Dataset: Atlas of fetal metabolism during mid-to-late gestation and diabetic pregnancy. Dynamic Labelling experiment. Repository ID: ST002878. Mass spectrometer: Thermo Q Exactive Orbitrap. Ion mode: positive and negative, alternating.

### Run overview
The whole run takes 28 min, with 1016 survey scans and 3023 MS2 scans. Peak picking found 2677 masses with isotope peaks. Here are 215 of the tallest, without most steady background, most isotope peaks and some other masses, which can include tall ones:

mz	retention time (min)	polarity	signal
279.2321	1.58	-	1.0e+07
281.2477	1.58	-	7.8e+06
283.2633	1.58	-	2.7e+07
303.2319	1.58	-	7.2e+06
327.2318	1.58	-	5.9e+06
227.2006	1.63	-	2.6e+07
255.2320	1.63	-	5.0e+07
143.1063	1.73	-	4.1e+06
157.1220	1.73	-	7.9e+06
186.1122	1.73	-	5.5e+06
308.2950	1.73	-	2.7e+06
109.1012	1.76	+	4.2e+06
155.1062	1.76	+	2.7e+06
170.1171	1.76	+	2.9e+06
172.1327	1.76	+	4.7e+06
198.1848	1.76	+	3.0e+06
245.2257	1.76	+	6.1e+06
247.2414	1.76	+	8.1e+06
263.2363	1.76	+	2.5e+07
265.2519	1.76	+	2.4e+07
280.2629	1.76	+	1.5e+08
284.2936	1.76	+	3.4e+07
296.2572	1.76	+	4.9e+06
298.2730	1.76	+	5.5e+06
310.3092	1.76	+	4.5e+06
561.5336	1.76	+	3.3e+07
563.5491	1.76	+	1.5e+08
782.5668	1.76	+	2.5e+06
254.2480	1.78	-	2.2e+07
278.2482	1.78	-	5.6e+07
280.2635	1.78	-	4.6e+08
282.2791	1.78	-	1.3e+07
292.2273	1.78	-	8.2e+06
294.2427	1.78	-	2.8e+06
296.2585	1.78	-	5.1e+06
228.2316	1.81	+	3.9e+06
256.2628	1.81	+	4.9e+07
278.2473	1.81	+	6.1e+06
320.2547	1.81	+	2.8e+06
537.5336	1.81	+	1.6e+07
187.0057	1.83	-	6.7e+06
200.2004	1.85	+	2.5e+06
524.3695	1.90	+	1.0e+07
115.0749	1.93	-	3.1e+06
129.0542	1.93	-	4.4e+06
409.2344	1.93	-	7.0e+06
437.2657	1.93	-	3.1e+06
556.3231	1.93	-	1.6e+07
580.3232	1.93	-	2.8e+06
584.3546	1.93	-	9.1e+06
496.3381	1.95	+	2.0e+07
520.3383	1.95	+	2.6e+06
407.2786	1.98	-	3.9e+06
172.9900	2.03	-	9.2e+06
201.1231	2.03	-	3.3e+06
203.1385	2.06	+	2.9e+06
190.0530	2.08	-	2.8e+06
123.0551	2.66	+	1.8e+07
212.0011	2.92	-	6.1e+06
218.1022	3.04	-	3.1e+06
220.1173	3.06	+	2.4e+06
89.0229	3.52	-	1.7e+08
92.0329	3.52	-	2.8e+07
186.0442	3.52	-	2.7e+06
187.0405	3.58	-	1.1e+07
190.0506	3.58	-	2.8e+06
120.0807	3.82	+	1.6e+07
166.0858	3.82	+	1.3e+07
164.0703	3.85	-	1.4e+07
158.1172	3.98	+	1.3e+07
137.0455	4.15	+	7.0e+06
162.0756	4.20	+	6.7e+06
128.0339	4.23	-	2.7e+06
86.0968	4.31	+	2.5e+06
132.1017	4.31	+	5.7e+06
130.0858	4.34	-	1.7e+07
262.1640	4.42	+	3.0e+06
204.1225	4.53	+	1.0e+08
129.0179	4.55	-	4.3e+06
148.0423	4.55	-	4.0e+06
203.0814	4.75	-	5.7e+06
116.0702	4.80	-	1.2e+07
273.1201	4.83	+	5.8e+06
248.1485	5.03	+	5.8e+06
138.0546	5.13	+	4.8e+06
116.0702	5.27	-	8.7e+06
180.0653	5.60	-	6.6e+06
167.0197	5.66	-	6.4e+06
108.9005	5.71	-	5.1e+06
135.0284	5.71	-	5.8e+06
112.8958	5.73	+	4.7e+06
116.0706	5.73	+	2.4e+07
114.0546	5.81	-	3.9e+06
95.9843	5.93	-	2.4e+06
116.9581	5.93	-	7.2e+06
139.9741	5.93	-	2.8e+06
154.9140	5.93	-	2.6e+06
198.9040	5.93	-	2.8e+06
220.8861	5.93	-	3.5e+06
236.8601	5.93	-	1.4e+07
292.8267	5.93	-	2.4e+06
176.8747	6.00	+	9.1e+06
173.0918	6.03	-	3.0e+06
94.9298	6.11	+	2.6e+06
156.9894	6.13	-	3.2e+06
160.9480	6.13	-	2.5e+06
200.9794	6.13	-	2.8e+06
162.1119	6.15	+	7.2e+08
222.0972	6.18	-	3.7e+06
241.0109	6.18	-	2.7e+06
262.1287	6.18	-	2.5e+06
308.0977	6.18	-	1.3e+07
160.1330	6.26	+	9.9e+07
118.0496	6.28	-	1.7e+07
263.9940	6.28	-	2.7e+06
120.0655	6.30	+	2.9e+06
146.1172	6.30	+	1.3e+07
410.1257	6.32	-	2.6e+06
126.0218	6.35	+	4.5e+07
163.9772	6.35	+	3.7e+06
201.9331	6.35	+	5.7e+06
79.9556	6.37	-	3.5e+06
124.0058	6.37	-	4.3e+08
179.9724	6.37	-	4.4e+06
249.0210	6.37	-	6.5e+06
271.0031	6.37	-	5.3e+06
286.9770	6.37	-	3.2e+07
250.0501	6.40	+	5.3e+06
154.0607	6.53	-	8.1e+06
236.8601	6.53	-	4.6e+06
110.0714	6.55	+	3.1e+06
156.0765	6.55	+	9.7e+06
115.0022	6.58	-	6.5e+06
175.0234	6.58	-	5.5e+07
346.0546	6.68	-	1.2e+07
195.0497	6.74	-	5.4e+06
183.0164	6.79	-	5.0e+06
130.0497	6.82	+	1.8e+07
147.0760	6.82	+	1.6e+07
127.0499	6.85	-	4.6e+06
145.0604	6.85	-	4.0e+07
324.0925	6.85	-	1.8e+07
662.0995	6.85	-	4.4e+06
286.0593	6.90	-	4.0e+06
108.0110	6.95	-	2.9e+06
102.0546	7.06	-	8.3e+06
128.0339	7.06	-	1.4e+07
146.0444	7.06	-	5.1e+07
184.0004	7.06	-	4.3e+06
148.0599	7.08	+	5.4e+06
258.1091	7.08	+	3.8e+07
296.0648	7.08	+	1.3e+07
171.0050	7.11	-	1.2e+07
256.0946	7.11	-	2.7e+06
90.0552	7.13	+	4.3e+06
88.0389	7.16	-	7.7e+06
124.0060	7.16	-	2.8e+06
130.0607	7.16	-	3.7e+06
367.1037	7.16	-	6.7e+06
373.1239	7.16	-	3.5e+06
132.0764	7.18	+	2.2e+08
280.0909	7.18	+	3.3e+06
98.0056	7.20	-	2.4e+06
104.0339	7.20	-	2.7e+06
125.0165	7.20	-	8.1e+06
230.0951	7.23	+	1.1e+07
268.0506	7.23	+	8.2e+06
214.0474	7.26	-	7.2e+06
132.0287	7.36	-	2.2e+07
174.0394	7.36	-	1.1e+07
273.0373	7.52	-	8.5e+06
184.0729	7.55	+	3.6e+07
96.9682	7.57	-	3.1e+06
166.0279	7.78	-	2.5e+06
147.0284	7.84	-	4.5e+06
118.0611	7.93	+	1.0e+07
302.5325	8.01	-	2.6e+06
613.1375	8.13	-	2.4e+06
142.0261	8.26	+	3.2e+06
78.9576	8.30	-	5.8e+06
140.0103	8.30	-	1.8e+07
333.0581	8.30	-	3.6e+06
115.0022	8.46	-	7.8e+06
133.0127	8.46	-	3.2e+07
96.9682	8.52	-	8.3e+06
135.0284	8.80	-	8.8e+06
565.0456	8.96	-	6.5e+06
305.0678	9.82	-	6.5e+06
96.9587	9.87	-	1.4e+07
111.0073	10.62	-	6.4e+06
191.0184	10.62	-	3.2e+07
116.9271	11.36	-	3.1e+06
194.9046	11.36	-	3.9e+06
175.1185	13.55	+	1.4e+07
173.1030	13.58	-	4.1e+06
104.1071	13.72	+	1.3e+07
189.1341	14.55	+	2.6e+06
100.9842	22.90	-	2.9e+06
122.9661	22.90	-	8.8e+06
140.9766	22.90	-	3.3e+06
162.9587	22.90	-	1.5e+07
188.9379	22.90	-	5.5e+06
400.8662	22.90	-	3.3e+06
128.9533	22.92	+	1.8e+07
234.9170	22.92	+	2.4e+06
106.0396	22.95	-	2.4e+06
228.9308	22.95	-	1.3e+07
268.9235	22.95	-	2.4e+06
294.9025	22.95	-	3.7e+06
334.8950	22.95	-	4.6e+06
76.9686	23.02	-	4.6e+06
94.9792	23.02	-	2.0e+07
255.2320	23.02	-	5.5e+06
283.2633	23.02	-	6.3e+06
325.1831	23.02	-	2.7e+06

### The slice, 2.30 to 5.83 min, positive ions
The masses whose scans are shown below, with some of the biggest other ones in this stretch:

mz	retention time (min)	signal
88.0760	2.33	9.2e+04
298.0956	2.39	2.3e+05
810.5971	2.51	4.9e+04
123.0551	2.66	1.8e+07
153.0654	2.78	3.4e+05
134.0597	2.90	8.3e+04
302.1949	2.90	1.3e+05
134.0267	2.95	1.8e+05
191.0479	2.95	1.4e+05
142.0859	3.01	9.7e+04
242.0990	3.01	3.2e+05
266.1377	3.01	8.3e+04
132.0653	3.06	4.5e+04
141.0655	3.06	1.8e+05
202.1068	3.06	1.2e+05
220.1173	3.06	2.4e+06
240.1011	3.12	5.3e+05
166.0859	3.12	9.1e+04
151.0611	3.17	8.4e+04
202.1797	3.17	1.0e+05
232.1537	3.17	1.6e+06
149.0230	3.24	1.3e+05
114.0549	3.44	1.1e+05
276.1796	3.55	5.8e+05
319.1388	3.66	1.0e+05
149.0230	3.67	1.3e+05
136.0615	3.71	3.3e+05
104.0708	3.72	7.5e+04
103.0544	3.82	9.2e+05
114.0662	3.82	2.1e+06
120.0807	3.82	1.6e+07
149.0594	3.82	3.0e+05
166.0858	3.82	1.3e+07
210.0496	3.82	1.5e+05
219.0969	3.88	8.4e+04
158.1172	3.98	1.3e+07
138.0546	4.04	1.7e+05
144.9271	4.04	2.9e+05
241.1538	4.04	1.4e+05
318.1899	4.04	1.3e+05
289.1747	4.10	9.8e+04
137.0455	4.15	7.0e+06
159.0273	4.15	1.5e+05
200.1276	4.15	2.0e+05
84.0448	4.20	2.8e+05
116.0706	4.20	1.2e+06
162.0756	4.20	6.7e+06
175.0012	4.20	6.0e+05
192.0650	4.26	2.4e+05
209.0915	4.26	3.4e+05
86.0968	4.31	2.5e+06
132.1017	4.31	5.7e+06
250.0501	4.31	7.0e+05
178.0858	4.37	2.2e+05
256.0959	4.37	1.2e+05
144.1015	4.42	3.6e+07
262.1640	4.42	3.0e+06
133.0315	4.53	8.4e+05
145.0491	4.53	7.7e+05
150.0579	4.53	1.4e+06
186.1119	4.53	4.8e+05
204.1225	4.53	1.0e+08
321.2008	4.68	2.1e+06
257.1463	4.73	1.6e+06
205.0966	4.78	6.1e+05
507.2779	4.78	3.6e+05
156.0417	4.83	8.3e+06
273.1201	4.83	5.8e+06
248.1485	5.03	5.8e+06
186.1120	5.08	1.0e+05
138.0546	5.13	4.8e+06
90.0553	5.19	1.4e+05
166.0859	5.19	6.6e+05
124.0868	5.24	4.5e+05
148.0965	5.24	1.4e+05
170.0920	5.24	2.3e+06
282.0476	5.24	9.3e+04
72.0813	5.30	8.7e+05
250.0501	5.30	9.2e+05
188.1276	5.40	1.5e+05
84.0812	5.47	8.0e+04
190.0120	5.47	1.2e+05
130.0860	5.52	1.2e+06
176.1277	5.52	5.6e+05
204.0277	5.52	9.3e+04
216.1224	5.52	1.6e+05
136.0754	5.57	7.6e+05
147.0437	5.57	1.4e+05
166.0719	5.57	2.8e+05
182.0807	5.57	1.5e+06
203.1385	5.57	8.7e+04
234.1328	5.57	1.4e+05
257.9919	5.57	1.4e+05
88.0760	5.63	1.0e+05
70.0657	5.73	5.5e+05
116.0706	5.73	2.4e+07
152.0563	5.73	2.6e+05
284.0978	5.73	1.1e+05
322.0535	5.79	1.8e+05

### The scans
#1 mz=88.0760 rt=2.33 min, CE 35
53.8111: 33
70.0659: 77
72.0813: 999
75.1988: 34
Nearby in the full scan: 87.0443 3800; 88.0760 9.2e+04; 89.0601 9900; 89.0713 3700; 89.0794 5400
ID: The ion is C4H10NO+.

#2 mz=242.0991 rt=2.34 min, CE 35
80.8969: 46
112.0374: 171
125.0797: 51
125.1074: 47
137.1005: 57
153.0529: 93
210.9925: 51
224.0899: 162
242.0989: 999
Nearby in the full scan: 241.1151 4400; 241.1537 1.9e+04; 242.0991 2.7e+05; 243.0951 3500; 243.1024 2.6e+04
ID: [M+Na]+ of C9H17NO5, probably pantothenic acid, CC(C)(CO)C(O)C(=O)NCCC(=O)O. Estimated probability 0.81.
Candidates for C9H17NO5 [M+Na]+, with the chance of each: pantothenic acid, CC(C)(CO)C(O)C(=O)NCCC(=O)O: 0.81; not listed: 0.19
Peaks: m/z 242.0989 precursor; m/z 224.0899 C9H15NNaO4+ (H2O lost); m/z 153.0529 C6H10NaO3+ (C3H7NO2 lost); m/z 112.0374 C3H7NNaO2+

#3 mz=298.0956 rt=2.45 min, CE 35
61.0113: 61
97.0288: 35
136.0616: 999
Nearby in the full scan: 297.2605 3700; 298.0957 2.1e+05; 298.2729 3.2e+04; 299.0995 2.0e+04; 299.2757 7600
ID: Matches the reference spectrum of 5'-methylthioadenosine. Formula C11H15N5O3S, ion [M+H]+, structure CSCC1OC(n2cnc3c(N)ncnc32)C(O)C1O. Class: Nucleosides, nucleotides, and analogues / 5-deoxyribonucleosides.
Peaks: m/z 136.0616 C5H6N5+ protonated adenine; m/z 97.0288 C5H5O2+; m/z 61.0113 C2H5S+

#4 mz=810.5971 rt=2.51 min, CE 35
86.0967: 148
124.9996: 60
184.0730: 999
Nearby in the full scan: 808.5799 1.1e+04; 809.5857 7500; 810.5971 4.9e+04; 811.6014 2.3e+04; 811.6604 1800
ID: Lipid: PC 38:4 (C46H84NO8P, [M+H]+).
Peaks: m/z 184.0730 C5H15NO4P+; m/z 124.9996 C2H6O4P+; m/z 86.0967 C5H12N+

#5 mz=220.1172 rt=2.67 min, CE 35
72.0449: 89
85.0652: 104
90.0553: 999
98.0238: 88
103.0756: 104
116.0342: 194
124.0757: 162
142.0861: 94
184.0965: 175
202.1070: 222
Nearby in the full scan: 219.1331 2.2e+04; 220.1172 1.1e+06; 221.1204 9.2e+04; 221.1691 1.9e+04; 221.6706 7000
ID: C9H17NO5, seen as [M+H]+. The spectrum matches pantothenic acid, CC(C)(CO)C(O)C(=O)NCCC(=O)O (MSI level 2).
Peaks: m/z 202.1070 C9H16NO4+ (H2O lost); m/z 184.0965 C9H14NO3+ (2 H2O lost); m/z 142.0861 C7H12NO2+ (C2H6O3 lost); m/z 124.0757 C7H10NO+; m/z 116.0342 C4H6NO3+ (*C(=O)NCCC(=O)O); m/z 103.0756 C5H11O2+ (*C(O)C(C)(C)CO); m/z 98.0238 C4H4NO2+; m/z 90.0553 C3H8NO2+; m/z 85.0652 C5H9O+; m/z 72.0449 C3H6NO+

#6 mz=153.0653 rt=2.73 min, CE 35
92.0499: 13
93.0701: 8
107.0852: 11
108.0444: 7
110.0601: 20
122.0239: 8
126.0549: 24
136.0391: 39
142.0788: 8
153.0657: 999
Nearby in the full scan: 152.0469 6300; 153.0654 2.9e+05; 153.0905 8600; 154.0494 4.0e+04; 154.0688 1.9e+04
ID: Best structure, with high confidence: N1-Methyl-2-pyridone-5-carboxamide, Cn1cc(C(N)=O)ccc1=O (C7H8N2O2, [M+H]+). Estimated probability 0.92. Likely class: Pyridines and derivatives.
Candidates for C7H8N2O2 [M+H]+, with the chance of each: N1-Methyl-2-pyridone-5-carboxamide, Cn1cc(C(N)=O)ccc1=O: 0.92; not listed: 0.08
Peaks: m/z 153.0657 precursor; m/z 136.0391 C7H6NO2+ (NH3 lost); m/z 126.0549 C6H8NO2+ (HCN lost); m/z 122.0239 C6H4NO2+ (CH5N lost); m/z 110.0601 C6H8NO+ (HNCO lost); m/z 108.0444 C6H6NO+ (CH3NO lost); m/z 92.0499 C6H6N+ (CH3NO2 lost)

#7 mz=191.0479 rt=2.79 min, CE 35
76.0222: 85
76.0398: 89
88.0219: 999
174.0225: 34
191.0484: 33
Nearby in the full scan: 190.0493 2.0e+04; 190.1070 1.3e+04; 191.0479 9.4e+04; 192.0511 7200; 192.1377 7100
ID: Likely formula C6H10N2O3S ([M+H]+, ion C6H11N2O3S+). Estimated probability 1.00. Likely class: Carboxylic acids and derivatives.
Candidates for C6H10N2O3S [M+H]+, with the chance of each: 2-[[(4R)-1,3-thiazolidine-4-carbonyl]amino]acetic acid, O=C(O)CNC(=O)C1CSCN1 (in silico): 0.19; not listed: 0.81
Peaks: m/z 191.0484 precursor; m/z 88.0219 C3H6NS+; m/z 76.0398 C2H6NO2+; m/z 76.0222 C2H6NS+

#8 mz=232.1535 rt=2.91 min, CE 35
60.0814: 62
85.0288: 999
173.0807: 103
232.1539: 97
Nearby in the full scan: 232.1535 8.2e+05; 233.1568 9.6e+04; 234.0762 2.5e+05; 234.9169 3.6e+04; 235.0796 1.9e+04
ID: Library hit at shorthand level: CAR 4:0 | C11H22NO4 | [M]+. (acylcarnitine).
Peaks: m/z 232.1539 precursor; m/z 173.0807 C8H13O4+ (C3H9N lost); m/z 85.0288 C4H5O2+; m/z 60.0814 C3H10N+

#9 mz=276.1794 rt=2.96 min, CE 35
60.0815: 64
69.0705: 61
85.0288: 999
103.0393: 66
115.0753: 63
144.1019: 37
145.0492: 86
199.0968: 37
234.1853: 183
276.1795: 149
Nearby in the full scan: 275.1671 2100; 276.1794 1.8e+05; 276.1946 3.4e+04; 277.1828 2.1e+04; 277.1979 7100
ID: [M+H]+ of CAR 6:0;O, C13H25NO5 (rule-based lipid annotation).
Peaks: m/z 276.1795 precursor; m/z 145.0492 C6H9O4+; m/z 115.0753 C6H11O2+; m/z 103.0393 C4H7O3+; m/z 85.0288 C4H5O2+; m/z 69.0705 C5H9+; m/z 60.0815 C3H10N+

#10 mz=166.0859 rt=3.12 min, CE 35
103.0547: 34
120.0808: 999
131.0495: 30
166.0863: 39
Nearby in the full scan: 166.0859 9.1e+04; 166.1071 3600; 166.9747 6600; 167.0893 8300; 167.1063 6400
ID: Best structure, with high confidence: Phenylalanine, NC(Cc1ccccc1)C(=O)O (C9H11NO2, [M+H]+). Estimated probability 0.94. Likely class: Carboxylic acids and derivatives.
Candidates for C9H11NO2 [M+H]+, with the chance of each: Phenylalanine, NC(Cc1ccccc1)C(=O)O: 0.94; not listed: 0.06
Peaks: m/z 166.0863 precursor; m/z 120.0808 C8H10N+ phenylalanine immonium

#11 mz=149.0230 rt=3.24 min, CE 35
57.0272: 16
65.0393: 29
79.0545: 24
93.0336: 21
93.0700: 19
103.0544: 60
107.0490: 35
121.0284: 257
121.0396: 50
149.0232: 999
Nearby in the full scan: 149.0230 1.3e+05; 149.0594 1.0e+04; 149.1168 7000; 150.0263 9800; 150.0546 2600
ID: The ion is C8H5O3+. Estimated probability 1.00.
Peaks: m/z 149.0232 precursor; m/z 121.0284 C7H5O2+ (CO lost); m/z 93.0336 C6H5O+ (C2O2 lost); m/z 65.0393 C5H5+ (C3O3 lost)

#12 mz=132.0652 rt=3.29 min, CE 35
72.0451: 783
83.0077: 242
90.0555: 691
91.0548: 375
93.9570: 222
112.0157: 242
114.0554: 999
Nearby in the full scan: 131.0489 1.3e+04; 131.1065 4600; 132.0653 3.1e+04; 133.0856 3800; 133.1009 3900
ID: Likely formula C5H9NO3 ([M+H]+, ion C5H10NO3+). Estimated probability 0.94. Likely class: Carboxylic acids and derivatives.
Candidates for C5H9NO3 [M+H]+, with the chance of each: N-Acetyl-beta-alanine, CC(=O)NCCC(=O)O: 0.43; N-acetylalanine, CC(=O)NC(C)C(=O)O: 0.14; not listed: 0.43
Peaks: m/z 114.0554 C5H8NO2+ (H2O lost); m/z 90.0555 C3H8NO2+ (C2H2O lost); m/z 72.0451 C3H6NO+ (C2H4O2 lost)

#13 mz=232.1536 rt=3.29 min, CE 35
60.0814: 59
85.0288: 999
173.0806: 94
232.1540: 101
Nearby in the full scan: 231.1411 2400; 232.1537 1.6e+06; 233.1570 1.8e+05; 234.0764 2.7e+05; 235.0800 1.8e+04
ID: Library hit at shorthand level: CAR 4:0 | C11H22NO4 | [M]+. Class: acylcarnitine.
Peaks: m/z 232.1540 precursor; m/z 173.0806 C8H13O4+ (C3H9N lost); m/z 85.0288 C4H5O2+; m/z 60.0814 C3H10N+

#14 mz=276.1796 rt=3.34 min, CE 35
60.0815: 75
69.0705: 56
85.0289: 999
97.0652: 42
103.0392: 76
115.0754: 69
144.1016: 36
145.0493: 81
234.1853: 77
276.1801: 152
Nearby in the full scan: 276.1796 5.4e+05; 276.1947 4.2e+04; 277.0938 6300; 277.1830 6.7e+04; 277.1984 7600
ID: acylcarnitine; CAR 6:0;O; C13H25NO5; [M+H]+.
Peaks: m/z 276.1801 precursor; m/z 145.0493 C6H9O4+; m/z 115.0754 C6H11O2+; m/z 103.0392 C4H7O3+; m/z 97.0652 C6H9O+; m/z 85.0289 C4H5O2+; m/z 69.0705 C5H9+; m/z 60.0815 C3H10N+

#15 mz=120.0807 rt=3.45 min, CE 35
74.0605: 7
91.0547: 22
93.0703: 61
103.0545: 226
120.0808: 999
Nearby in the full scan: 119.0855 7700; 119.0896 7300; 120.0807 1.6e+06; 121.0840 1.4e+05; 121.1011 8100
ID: The ion is C8H10N+. Possibly formed in the source. Estimated probability 1.00.
Peaks: m/z 120.0808 precursor; m/z 103.0545 C8H7+ (NH3 lost); m/z 93.0703 C7H9+ (HCN lost); m/z 91.0547 C7H7+ (CH3N lost)

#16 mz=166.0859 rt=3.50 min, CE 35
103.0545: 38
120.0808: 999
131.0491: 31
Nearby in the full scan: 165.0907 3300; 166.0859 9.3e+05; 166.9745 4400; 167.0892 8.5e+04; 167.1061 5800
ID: Best structure, with high confidence: Phenylalanine, NC(Cc1ccccc1)C(=O)O (C9H11NO2, [M+H]+). Estimated probability 0.94. Likely class: Carboxylic acids and derivatives.
Candidates for C9H11NO2 [M+H]+, with the chance of each: Phenylalanine, NC(Cc1ccccc1)C(=O)O: 0.94; not listed: 0.06
Peaks: m/z 120.0808 C8H10N+ phenylalanine immonium

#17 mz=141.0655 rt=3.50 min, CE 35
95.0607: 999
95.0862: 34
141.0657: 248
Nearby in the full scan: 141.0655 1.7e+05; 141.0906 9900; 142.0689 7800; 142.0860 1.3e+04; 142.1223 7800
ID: Likely formula C6H8N2O2 ([M+H]+, ion C6H9N2O2+). Estimated probability 0.99.
Candidates for C6H8N2O2 [M+H]+, with the chance of each: Methylimidazoleacetic acid, Cn1cnc(CC(=O)O)c1: 0.26; not listed: 0.74
Peaks: m/z 141.0657 precursor; m/z 95.0607 C5H7N2+ (CH2O2 lost)

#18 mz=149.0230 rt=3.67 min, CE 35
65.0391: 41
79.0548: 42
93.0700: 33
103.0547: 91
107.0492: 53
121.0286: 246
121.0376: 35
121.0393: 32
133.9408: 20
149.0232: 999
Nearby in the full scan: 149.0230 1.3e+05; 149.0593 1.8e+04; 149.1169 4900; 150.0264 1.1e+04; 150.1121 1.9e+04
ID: The ion is C8H5O3+. Estimated probability 1.00.
Peaks: m/z 149.0232 precursor; m/z 121.0286 C7H5O2+ (CO lost); m/z 65.0391 C5H5+ (C3O3 lost)

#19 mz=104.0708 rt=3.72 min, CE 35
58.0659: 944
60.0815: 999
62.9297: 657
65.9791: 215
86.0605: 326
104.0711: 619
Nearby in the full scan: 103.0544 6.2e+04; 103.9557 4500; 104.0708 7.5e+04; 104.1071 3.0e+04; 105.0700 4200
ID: The ion is C4H10NO2+. Estimated probability 1.00.
Candidates for C4H9NO2 [M+H]+, with the chance of each: N-Ethylglycine, CCNCC(=O)O: 0.26; 2-(dimethylamino)-2-hydroxyacetaldehyde, CN(C)C(O)C=O: 0.05; 1-amino-1-hydroxybutan-2-one, CCC(=O)C(N)O: 0.04; not listed: 0.65
Peaks: m/z 104.0711 precursor; m/z 86.0605 C4H8NO+ (H2O lost); m/z 60.0815 C3H10N+ (CO2 lost); m/z 58.0659 C3H8N+ (CH2O2 lost)

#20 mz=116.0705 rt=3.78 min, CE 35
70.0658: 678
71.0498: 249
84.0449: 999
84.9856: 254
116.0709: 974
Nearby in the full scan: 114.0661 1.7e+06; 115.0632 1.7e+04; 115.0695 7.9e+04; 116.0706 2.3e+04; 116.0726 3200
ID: The ion is C5H10NO2+. Estimated probability 1.00.
Candidates, with the chance of each: NC(CCCO)C(=O)O as [M+H-H2O]+: 0.26; Tulipalin A, C=C1CCOC1=O as [M+NH4]+: 0.04; methyl 3-iminobutanoate, COC(=O)CC(C)=N as [M+H]+: 0.03; not listed: 0.67
Peaks: m/z 116.0709 precursor; m/z 84.0449 C4H6NO+ (CH4O lost); m/z 71.0498 C4H7O+ (CH3NO lost); m/z 70.0658 C4H8N+ (CH2O2 lost)

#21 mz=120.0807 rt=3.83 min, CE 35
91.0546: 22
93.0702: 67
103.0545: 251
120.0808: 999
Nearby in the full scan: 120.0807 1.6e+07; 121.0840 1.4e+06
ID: This mass peaks at the same time as that of scan 16, which has this ion among its fragments, so it may be a piece broken off in the ion source. Without that clue: The ion is C8H10N+. Possibly formed in the source. Estimated probability 1.00.
Peaks: m/z 120.0808 precursor; m/z 103.0545 C8H7+ (NH3 lost); m/z 93.0702 C7H9+ (HCN lost); m/z 91.0546 C7H7+ (CH3N lost)

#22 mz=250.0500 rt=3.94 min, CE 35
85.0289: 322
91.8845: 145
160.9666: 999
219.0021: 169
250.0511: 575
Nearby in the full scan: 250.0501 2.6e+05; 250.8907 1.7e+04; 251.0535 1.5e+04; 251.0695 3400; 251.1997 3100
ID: The ion is C7H17KNO4S+. This ion alone may not settle the call. Estimated probability 0.97.
Peaks: m/z 250.0511 precursor; m/z 160.9666 C3H6KO3S+ (C4H11NO lost); m/z 85.0289 C4H5O2+

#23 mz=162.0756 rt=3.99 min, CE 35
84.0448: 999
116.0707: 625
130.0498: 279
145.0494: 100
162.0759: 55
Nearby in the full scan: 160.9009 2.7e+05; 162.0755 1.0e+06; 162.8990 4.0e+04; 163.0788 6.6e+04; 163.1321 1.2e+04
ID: Level 2: Glutamic acid gamma methyl ester | C6H11NO4 | [M+H]+ | OC(=O)C(N)CCC(=O)OC.
Peaks: m/z 162.0759 precursor; m/z 145.0494 C6H9O4+ (NH3 lost); m/z 130.0498 C5H8NO3+ (CH4O lost); m/z 116.0707 C5H10NO2+ (CH2O2 lost); m/z 84.0448 C4H6NO+ (C2H6O3 lost)

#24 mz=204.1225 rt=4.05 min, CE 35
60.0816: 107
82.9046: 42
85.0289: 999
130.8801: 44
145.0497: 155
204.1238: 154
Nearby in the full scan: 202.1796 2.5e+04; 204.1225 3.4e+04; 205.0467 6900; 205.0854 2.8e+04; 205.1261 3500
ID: The ion is C9H18NO4+. Estimated probability 1.00. Likely class: Carboxylic acids and derivatives.
Peaks: m/z 204.1238 precursor; m/z 145.0497 C6H9O4+ (C3H9N lost); m/z 85.0289 C4H5O2+; m/z 60.0816 C3H10N+

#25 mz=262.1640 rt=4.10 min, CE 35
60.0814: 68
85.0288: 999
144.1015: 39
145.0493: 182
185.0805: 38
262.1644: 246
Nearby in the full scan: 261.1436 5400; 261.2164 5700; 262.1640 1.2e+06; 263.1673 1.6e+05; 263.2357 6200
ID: [M+H]+ of CAR 5:0;O, C12H23NO5 (rule-based lipid annotation). Only the carbons, unsaturation and extra oxygens of the chain are known.
Peaks: m/z 262.1644 precursor; m/z 145.0493 C6H9O4+; m/z 85.0288 C4H5O2+; m/z 60.0814 C3H10N+

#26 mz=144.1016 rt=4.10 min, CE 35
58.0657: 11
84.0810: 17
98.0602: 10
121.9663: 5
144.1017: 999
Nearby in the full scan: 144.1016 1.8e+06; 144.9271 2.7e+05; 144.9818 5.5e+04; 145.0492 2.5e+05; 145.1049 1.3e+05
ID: The ion is C7H14NO2+. Estimated probability 1.00.
Peaks: m/z 144.1017 precursor; m/z 98.0602 C5H8NO+ (C2H6O lost); m/z 84.0810 C5H10N+ (C2H4O2 lost); m/z 58.0657 C3H8N+ (C4H6O2 lost)

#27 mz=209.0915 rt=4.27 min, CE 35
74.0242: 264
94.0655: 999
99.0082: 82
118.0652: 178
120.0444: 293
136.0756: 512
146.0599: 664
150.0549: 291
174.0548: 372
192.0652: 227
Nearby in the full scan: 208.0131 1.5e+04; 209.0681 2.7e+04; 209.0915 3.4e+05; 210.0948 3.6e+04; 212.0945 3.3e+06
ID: [M+H]+, C10H12N2O3, Nc1ccccc1C(=O)CC(N)C(=O)O, Kynurenine [level 2].
Peaks: m/z 192.0652 C10H10NO3+ (NH3 lost); m/z 174.0548 C10H8NO2+ (H2O + NH3 lost); m/z 150.0549 C8H8NO2+ (C2H5NO lost); m/z 146.0599 C9H8NO+ (CH5NO2 lost); m/z 136.0756 C8H10NO+ (*CC(=O)c1ccccc1N); m/z 120.0444 C7H6NO+ (*C(=O)c1ccccc1N); m/z 118.0652 C8H8N+ (C2H5NO3 lost); m/z 99.0082 C4H3O3+; m/z 94.0655 C6H8N+ (*c1ccccc1N); m/z 74.0242 C2H4NO2+

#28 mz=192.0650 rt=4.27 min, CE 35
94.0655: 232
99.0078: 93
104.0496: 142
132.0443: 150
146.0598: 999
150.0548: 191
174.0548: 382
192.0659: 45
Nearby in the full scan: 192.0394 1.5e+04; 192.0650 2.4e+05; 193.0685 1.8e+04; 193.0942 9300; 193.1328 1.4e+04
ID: Elutes with scan 27, and the two masses fit one molecule, C10H12N2O3, as [M+H]+ there and [M+H-NH3]+ here. The ion is then C10H10NO3+.
Peaks: m/z 192.0659 precursor; m/z 174.0548 C10H8NO2+ (H2O lost); m/z 150.0548 C8H8NO2+ (C2H2O lost); m/z 146.0598 C9H8NO+ (CH2O2 lost); m/z 132.0443 C8H6NO+ (C2H4O2 lost); m/z 104.0496 C7H6N+ (C3H4O3 lost); m/z 99.0078 C4H3O3+ (C6H7N lost); m/z 94.0655 C6H8N+ (C4H2O3 lost)

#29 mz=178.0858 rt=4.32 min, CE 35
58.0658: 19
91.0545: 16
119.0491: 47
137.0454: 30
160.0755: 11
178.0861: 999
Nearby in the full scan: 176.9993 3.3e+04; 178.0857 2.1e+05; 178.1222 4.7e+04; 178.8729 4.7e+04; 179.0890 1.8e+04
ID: The ion is C10H12NO2+. Estimated probability 0.98.
Candidates for C10H13NO3 [M+H-H2O]+, with the chance of each: N-Acetyldopamine, CC(=O)NCCc1ccc(O)c(O)c1: 0.21; not listed: 0.79
Peaks: m/z 178.0861 precursor; m/z 160.0755 C10H10NO+ (H2O lost); m/z 119.0491 C8H7O+ (C2H5NO lost); m/z 91.0545 C7H7+ (C3H5NO2 lost); m/z 58.0658 C3H8N+

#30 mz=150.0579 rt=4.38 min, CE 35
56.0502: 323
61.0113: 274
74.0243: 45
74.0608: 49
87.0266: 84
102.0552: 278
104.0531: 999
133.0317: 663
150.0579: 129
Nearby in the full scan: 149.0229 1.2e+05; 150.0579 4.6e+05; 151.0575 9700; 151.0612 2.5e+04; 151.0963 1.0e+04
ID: C5H11NO2S, seen as [M+H]+. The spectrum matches Methionine, CSCCC(N)C(=O)O (MSI level 2). (Carboxylic acids and derivatives).
Peaks: m/z 150.0579 precursor; m/z 133.0317 C5H9O2S+ (NH3 lost); m/z 104.0531 C4H10NS+ (CH2O2 lost); m/z 102.0552 C4H8NO2+ (CH4S lost); m/z 87.0266 C4H7S+ (CH5NO2 lost); m/z 74.0608 C3H8NO+ (C2H4OS lost); m/z 74.0243 C2H4NO2+ (C3H8S lost); m/z 61.0113 C2H5S+ (C3H7NO2 lost); m/z 56.0502 C3H6N+ (C2H6O2S lost)

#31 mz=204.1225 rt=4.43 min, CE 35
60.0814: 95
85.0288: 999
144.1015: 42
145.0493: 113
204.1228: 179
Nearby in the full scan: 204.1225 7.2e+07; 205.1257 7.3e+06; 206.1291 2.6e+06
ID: The ion is C9H18NO4+. Estimated probability 1.00. Likely class: Carboxylic acids and derivatives.
Peaks: m/z 204.1228 precursor; m/z 145.0493 C6H9O4+ (C3H9N lost); m/z 144.1015 C7H14NO2+ (C2H4O2 lost); m/z 85.0288 C4H5O2+; m/z 60.0814 C3H10N+

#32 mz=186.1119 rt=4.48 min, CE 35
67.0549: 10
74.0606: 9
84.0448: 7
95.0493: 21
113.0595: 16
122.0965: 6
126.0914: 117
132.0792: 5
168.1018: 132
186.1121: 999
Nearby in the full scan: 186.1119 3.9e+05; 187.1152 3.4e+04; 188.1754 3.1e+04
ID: Likely formula C9H15NO3 ([M+H]+, ion C9H16NO3+). Estimated probability 0.87.
Candidates for C9H15NO3 [M+H]+, with the chance of each: Ecgonine, CN1C2CCC1C(C(=O)O)C(O)C2: 0.38; 2-[(1R,5S)-3-oxa-9-azabicyclo[3.3.1]nonan-7-yl]acetic acid, O=C(O)CC1CC2COCC(C1)N2: 0.06; not listed: 0.56
Peaks: m/z 186.1121 precursor; m/z 168.1018 C9H14NO2+ (H2O lost); m/z 126.0914 C7H12NO+ (C2H4O2 lost); m/z 122.0965 C8H12N+ (CH2O2 + H2O lost); m/z 113.0595 C6H9O2+ (C3H7NO lost); m/z 95.0493 C6H7O+ (C3H9NO2 lost); m/z 84.0448 C4H6NO+; m/z 74.0606 C3H8NO+; m/z 67.0549 C5H7+

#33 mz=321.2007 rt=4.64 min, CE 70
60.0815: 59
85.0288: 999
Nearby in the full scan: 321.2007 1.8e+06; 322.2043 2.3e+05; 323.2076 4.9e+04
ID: Formula only (level 4): C14H28N2O6, [M+H]+.
Peaks: m/z 85.0288 C4H5O2+; m/z 60.0815 C3H10N+

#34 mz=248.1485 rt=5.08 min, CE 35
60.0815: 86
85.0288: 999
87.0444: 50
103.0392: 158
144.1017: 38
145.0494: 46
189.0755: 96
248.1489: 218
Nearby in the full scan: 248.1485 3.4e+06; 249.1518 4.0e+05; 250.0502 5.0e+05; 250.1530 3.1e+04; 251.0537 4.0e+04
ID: CAR 4:0;O, C11H21NO5, [M+H]+ (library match). (acylcarnitine).
Peaks: m/z 248.1489 precursor; m/z 189.0755 C8H13O5+ (C3H9N lost); m/z 144.1017 C7H14NO2+; m/z 103.0392 C4H7O3+; m/z 85.0288 C4H5O2+; m/z 60.0815 C3H10N+

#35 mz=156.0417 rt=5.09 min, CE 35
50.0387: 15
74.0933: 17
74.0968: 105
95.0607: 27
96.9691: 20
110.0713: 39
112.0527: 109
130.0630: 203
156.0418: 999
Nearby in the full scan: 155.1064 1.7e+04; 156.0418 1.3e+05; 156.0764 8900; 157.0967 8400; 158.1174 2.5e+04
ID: Ion formula probably C3H11NO4P+.

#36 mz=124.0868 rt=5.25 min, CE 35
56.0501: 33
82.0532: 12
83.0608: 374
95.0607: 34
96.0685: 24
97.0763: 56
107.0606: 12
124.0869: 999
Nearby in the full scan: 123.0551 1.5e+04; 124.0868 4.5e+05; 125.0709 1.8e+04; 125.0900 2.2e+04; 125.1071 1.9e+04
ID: The ion is C6H10N3+. Estimated probability 1.00.
Peaks: m/z 124.0869 precursor; m/z 97.0763 C5H9N2+ (HCN lost); m/z 95.0607 C5H7N2+ (CH3N lost); m/z 83.0608 C4H7N2+ (C2H3N lost); m/z 56.0501 C3H6N+ (C3H4N2 lost)

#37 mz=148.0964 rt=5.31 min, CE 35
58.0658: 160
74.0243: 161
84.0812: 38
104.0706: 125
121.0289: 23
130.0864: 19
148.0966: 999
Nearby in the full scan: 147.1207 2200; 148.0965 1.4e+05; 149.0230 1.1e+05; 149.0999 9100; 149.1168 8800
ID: The ion is C6H14NO3+. Estimated probability 1.00. Likely class: Carboxylic acids and derivatives.
Peaks: m/z 148.0966 precursor; m/z 130.0864 C6H12NO2+ (H2O lost); m/z 104.0706 C4H10NO2+ (C2H4O lost); m/z 84.0812 C5H10N+ (CH2O2 + H2O lost); m/z 74.0243 C2H4NO2+ (C4H10O lost); m/z 58.0658 C3H8N+ (C3H6O3 lost)

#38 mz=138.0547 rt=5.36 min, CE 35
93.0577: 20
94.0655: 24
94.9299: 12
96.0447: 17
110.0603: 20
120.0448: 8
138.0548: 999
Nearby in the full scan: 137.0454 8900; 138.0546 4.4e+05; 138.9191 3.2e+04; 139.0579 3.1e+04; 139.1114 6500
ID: The ion is C7H8NO2+. Estimated probability 1.00.
Peaks: m/z 138.0548 precursor; m/z 120.0448 C7H6NO+ (H2O lost); m/z 110.0603 C6H8NO+ (CO lost); m/z 96.0447 C5H6NO+ (C2H2O lost); m/z 94.0655 C6H8N+ (CO2 lost); m/z 93.0577 C6H7N+•

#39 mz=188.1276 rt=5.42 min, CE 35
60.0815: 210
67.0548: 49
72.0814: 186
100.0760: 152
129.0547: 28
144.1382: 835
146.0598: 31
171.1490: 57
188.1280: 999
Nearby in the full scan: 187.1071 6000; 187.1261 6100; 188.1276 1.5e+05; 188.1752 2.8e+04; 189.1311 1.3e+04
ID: The ion is C9H18NO3+. Estimated probability 0.99.
Peaks: m/z 188.1280 precursor; m/z 144.1382 C8H18NO+ (CO2 lost); m/z 100.0760 C5H10NO+ (C4H8O2 lost); m/z 72.0814 C4H10N+; m/z 67.0548 C5H7+; m/z 60.0815 C3H10N+

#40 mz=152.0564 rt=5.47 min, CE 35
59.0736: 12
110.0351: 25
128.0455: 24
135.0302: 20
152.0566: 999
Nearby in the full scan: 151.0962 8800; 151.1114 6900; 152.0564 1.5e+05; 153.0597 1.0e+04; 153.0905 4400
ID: The ion is C5H6N5O+. Estimated probability 1.00.
Peaks: m/z 152.0566 precursor; m/z 135.0302 C5H3N4O+ (NH3 lost); m/z 110.0351 C4H4N3O+ (CH2N2 lost)

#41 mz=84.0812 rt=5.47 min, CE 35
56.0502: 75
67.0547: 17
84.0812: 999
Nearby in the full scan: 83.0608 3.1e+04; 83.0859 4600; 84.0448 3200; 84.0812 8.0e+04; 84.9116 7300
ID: Likely formula C5H9N ([M+H]+, ion C5H10N+). Estimated probability 0.74.
Candidates for C5H11NO [M+H-H2O]+, with the chance of each: Prolinol, OCC1CCCN1: 0.18; not listed: 0.82
Peaks: m/z 84.0812 precursor; m/z 67.0547 C5H7+ (NH3 lost); m/z 56.0502 C3H6N+ (C2H4 lost)

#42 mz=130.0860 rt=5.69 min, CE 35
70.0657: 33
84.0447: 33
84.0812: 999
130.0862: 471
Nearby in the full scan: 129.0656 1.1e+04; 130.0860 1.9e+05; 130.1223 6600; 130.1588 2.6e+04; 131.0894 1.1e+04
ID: Likely formula C6H11NO2 ([M+H]+, ion C6H12NO2+). Estimated probability 0.98. Likely class: Carboxylic acids and derivatives.
Candidates for C6H11NO2 [M+H]+, with the chance of each: Pipecolic acid, O=C(O)C1CCCCN1: 0.33; not listed: 0.67
Peaks: m/z 130.0862 precursor; m/z 84.0812 C5H10N+ (CH2O2 lost)

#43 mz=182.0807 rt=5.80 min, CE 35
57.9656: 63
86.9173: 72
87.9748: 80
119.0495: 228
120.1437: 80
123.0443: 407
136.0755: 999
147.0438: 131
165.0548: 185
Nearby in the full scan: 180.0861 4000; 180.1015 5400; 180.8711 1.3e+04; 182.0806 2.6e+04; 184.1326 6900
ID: [M+H]+ of C9H11NO3, probably Tyrosine, NC(Cc1ccc(O)cc1)C(=O)O. Estimated probability 0.89. Likely class: Carboxylic acids and derivatives.
Candidates for C9H11NO3 [M+H]+, with the chance of each: Tyrosine, NC(Cc1ccc(O)cc1)C(=O)O: 0.89; not listed: 0.11
Peaks: m/z 165.0548 C9H9O3+ (NH3 lost); m/z 147.0438 C9H7O2+ (H2O + NH3 lost); m/z 136.0755 C8H10NO+ tyrosine immonium; m/z 123.0443 C7H7O2+ (C2H5NO lost); m/z 119.0495 C8H7O+ (CH5NO2 lost)

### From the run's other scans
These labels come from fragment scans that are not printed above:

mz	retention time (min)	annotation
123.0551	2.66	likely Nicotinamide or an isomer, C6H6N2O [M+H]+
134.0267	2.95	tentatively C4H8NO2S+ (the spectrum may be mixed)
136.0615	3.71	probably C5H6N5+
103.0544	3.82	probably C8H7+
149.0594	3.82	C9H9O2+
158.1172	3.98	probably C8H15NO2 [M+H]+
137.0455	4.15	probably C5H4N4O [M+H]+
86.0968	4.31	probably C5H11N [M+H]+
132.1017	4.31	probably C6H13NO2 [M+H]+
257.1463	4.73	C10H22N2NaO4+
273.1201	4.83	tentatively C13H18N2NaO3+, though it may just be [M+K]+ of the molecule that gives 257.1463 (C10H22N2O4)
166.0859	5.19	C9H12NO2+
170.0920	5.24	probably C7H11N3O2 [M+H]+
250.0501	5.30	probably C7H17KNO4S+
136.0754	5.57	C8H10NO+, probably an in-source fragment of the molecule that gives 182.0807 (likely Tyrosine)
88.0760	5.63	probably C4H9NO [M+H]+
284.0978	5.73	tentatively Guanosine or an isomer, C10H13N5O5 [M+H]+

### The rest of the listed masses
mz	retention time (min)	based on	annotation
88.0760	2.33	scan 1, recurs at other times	probably C4H10NO+ (perhaps background, or a peak's tail)
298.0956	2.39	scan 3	putatively 5'-methylthioadenosine, C11H15N5O3S [M+H]+
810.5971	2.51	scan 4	PC 38:4, C46H84NO8P [M+H]+
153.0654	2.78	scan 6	N1-Methyl-2-pyridone-5-carboxamide, C7H8N2O2 [M+H]+
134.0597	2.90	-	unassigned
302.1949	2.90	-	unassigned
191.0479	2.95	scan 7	probably C6H10N2O3S [M+H]+
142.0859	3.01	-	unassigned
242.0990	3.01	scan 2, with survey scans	probably an isotope peak of 240.1011, and not the ion that its scan alone suggests
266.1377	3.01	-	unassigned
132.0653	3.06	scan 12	probably C5H9NO3 [M+H]+
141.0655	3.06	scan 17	probably C6H8N2O2 [M+H]+
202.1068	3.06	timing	probably [M+H-H2O]+ of the molecule that gives 220.1173 (putatively pantothenic acid)
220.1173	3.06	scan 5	putatively pantothenic acid, C9H17NO5 [M+H]+
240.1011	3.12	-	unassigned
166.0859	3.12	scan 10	Phenylalanine, C9H11NO2 [M+H]+
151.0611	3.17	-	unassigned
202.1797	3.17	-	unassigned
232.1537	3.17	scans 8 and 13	putatively CAR 4:0, C11H22NO4 [M]+
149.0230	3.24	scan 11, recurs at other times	C8H5O3+ (perhaps background, or a peak's tail)
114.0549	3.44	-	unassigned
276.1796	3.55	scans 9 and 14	CAR 6:0;O, C13H25NO5 [M+H]+
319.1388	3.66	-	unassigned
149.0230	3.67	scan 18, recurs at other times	C8H5O3+ (perhaps background, or a peak's tail)
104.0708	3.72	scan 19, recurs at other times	C4H10NO2+ (perhaps background, or a peak's tail)
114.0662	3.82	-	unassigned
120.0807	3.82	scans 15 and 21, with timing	C8H10N+, probably an in-source fragment of the molecule that gives 166.0858 (Phenylalanine)
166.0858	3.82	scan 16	Phenylalanine, C9H11NO2 [M+H]+
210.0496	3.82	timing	probably [M+2Na-H]+ of the molecule that gives 166.0858 (Phenylalanine)
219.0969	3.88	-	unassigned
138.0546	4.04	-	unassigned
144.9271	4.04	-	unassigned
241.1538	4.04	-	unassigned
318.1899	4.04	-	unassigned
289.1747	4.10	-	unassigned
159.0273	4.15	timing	probably [M+Na]+ of the molecule that gives 137.0455 (C5H4N4O)
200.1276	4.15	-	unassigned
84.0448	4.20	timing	probably an in-source fragment of the molecule that gives 162.0756 (putatively Glutamic acid gamma methyl ester)
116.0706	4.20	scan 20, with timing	C5H10NO2+, probably an in-source fragment of the molecule that gives 162.0756 (putatively Glutamic acid gamma methyl ester)
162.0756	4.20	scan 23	putatively Glutamic acid gamma methyl ester, C6H11NO4 [M+H]+
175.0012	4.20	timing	probably [M+K]+ of the molecule that gives 137.0455 (C5H4N4O)
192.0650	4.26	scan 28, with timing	probably [M+H-NH3]+ of the molecule that gives 209.0915 (putatively Kynurenine)
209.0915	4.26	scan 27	putatively Kynurenine, C10H12N2O3 [M+H]+
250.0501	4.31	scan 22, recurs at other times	probably C7H17KNO4S+ (perhaps background, or a peak's tail)
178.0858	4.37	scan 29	C10H12NO2+
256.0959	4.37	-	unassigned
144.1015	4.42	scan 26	C7H14NO2+
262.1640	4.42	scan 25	CAR 5:0;O, C12H23NO5 [M+H]+
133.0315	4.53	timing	probably [M+H-NH3]+ of the molecule that gives 150.0579 (putatively Methionine)
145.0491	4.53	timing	probably an in-source fragment of the molecule that gives 204.1225 (C9H18NO4+)
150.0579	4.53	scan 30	putatively Methionine, C5H11NO2S [M+H]+
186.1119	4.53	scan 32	probably C9H15NO3 [M+H]+
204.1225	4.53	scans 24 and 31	C9H18NO4+
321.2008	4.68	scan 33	probably C14H28N2O6 [M+H]+
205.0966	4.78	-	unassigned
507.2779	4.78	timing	probably [2M+K]+ of the molecule that gives 257.1463 (C10H22N2O4)
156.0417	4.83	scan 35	tentatively C3H11NO4P+
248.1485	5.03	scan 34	putatively CAR 4:0;O, C11H21NO5 [M+H]+
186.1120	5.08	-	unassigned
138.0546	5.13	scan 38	C7H8NO2+
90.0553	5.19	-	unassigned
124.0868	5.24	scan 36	C6H10N3+
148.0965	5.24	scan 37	C6H14NO3+
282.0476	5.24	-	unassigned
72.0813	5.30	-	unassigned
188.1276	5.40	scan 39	C9H18NO3+
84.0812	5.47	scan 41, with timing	C5H10N+, probably an in-source fragment of the molecule that gives 130.0860 (C6H11NO2)
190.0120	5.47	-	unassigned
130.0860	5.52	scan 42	probably C6H11NO2 [M+H]+
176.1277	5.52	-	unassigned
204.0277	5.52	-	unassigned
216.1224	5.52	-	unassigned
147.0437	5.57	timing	probably an in-source fragment of the molecule that gives 182.0807 (likely Tyrosine)
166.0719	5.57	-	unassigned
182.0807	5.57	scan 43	likely Tyrosine, C9H11NO3 [M+H]+
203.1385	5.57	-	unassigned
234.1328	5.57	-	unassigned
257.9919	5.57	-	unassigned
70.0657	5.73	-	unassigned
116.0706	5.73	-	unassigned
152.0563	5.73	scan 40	C5H6N5O+
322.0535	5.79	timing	probably [M+K]+ of the molecule that gives 284.0978 (tentatively Guanosine or an isomer)

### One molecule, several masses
- At 3.06 min, 2 masses probably come from one molecule, putatively pantothenic acid (C9H17NO5): 220.1173 [M+H]+ and 202.1068 [M+H-H2O]+.
- At 3.82 min, 3 masses probably come from one molecule, Phenylalanine (C9H11NO2): 166.0858 [M+H]+, 210.0496 [M+2Na-H]+ and 120.0807 fragment.
- At 4.15 min, 3 masses probably come from one molecule, C5H4N4O: 137.0455 [M+H]+, 159.0273 [M+Na]+ and 175.0012 [M+K]+.
- At 4.20 min, 3 masses probably come from one molecule, putatively Glutamic acid gamma methyl ester (C6H11NO4): 162.0756 [M+H]+, 84.0448 fragment and 116.0706 fragment.
- At 4.26 min, 2 masses probably come from one molecule, putatively Kynurenine (C10H12N2O3): 209.0915 [M+H]+ and 192.0650 [M+H-NH3]+.
- At 4.53 min, 2 masses probably come from one molecule, putatively Methionine (C5H11NO2S): 150.0579 [M+H]+ and 133.0315 [M+H-NH3]+.
- At 4.73 min, 2 masses probably come from one molecule, C10H22N2O4: 257.1463 [M+Na]+ and 507.2779 [2M+K]+.
- At 5.52 min, 2 masses probably come from one molecule, C6H11NO2: 130.0860 [M+H]+ and 84.0812 fragment.
- At 5.57 min, 3 masses probably come from one molecule, likely Tyrosine (C9H11NO3): 182.0807 [M+H]+, 136.0754 fragment and 147.0437 fragment.
- At 5.73 min, 2 masses probably come from one molecule, tentatively Guanosine or an isomer (C10H13N5O5): 284.0978 [M+H]+ and 322.0535 [M+K]+.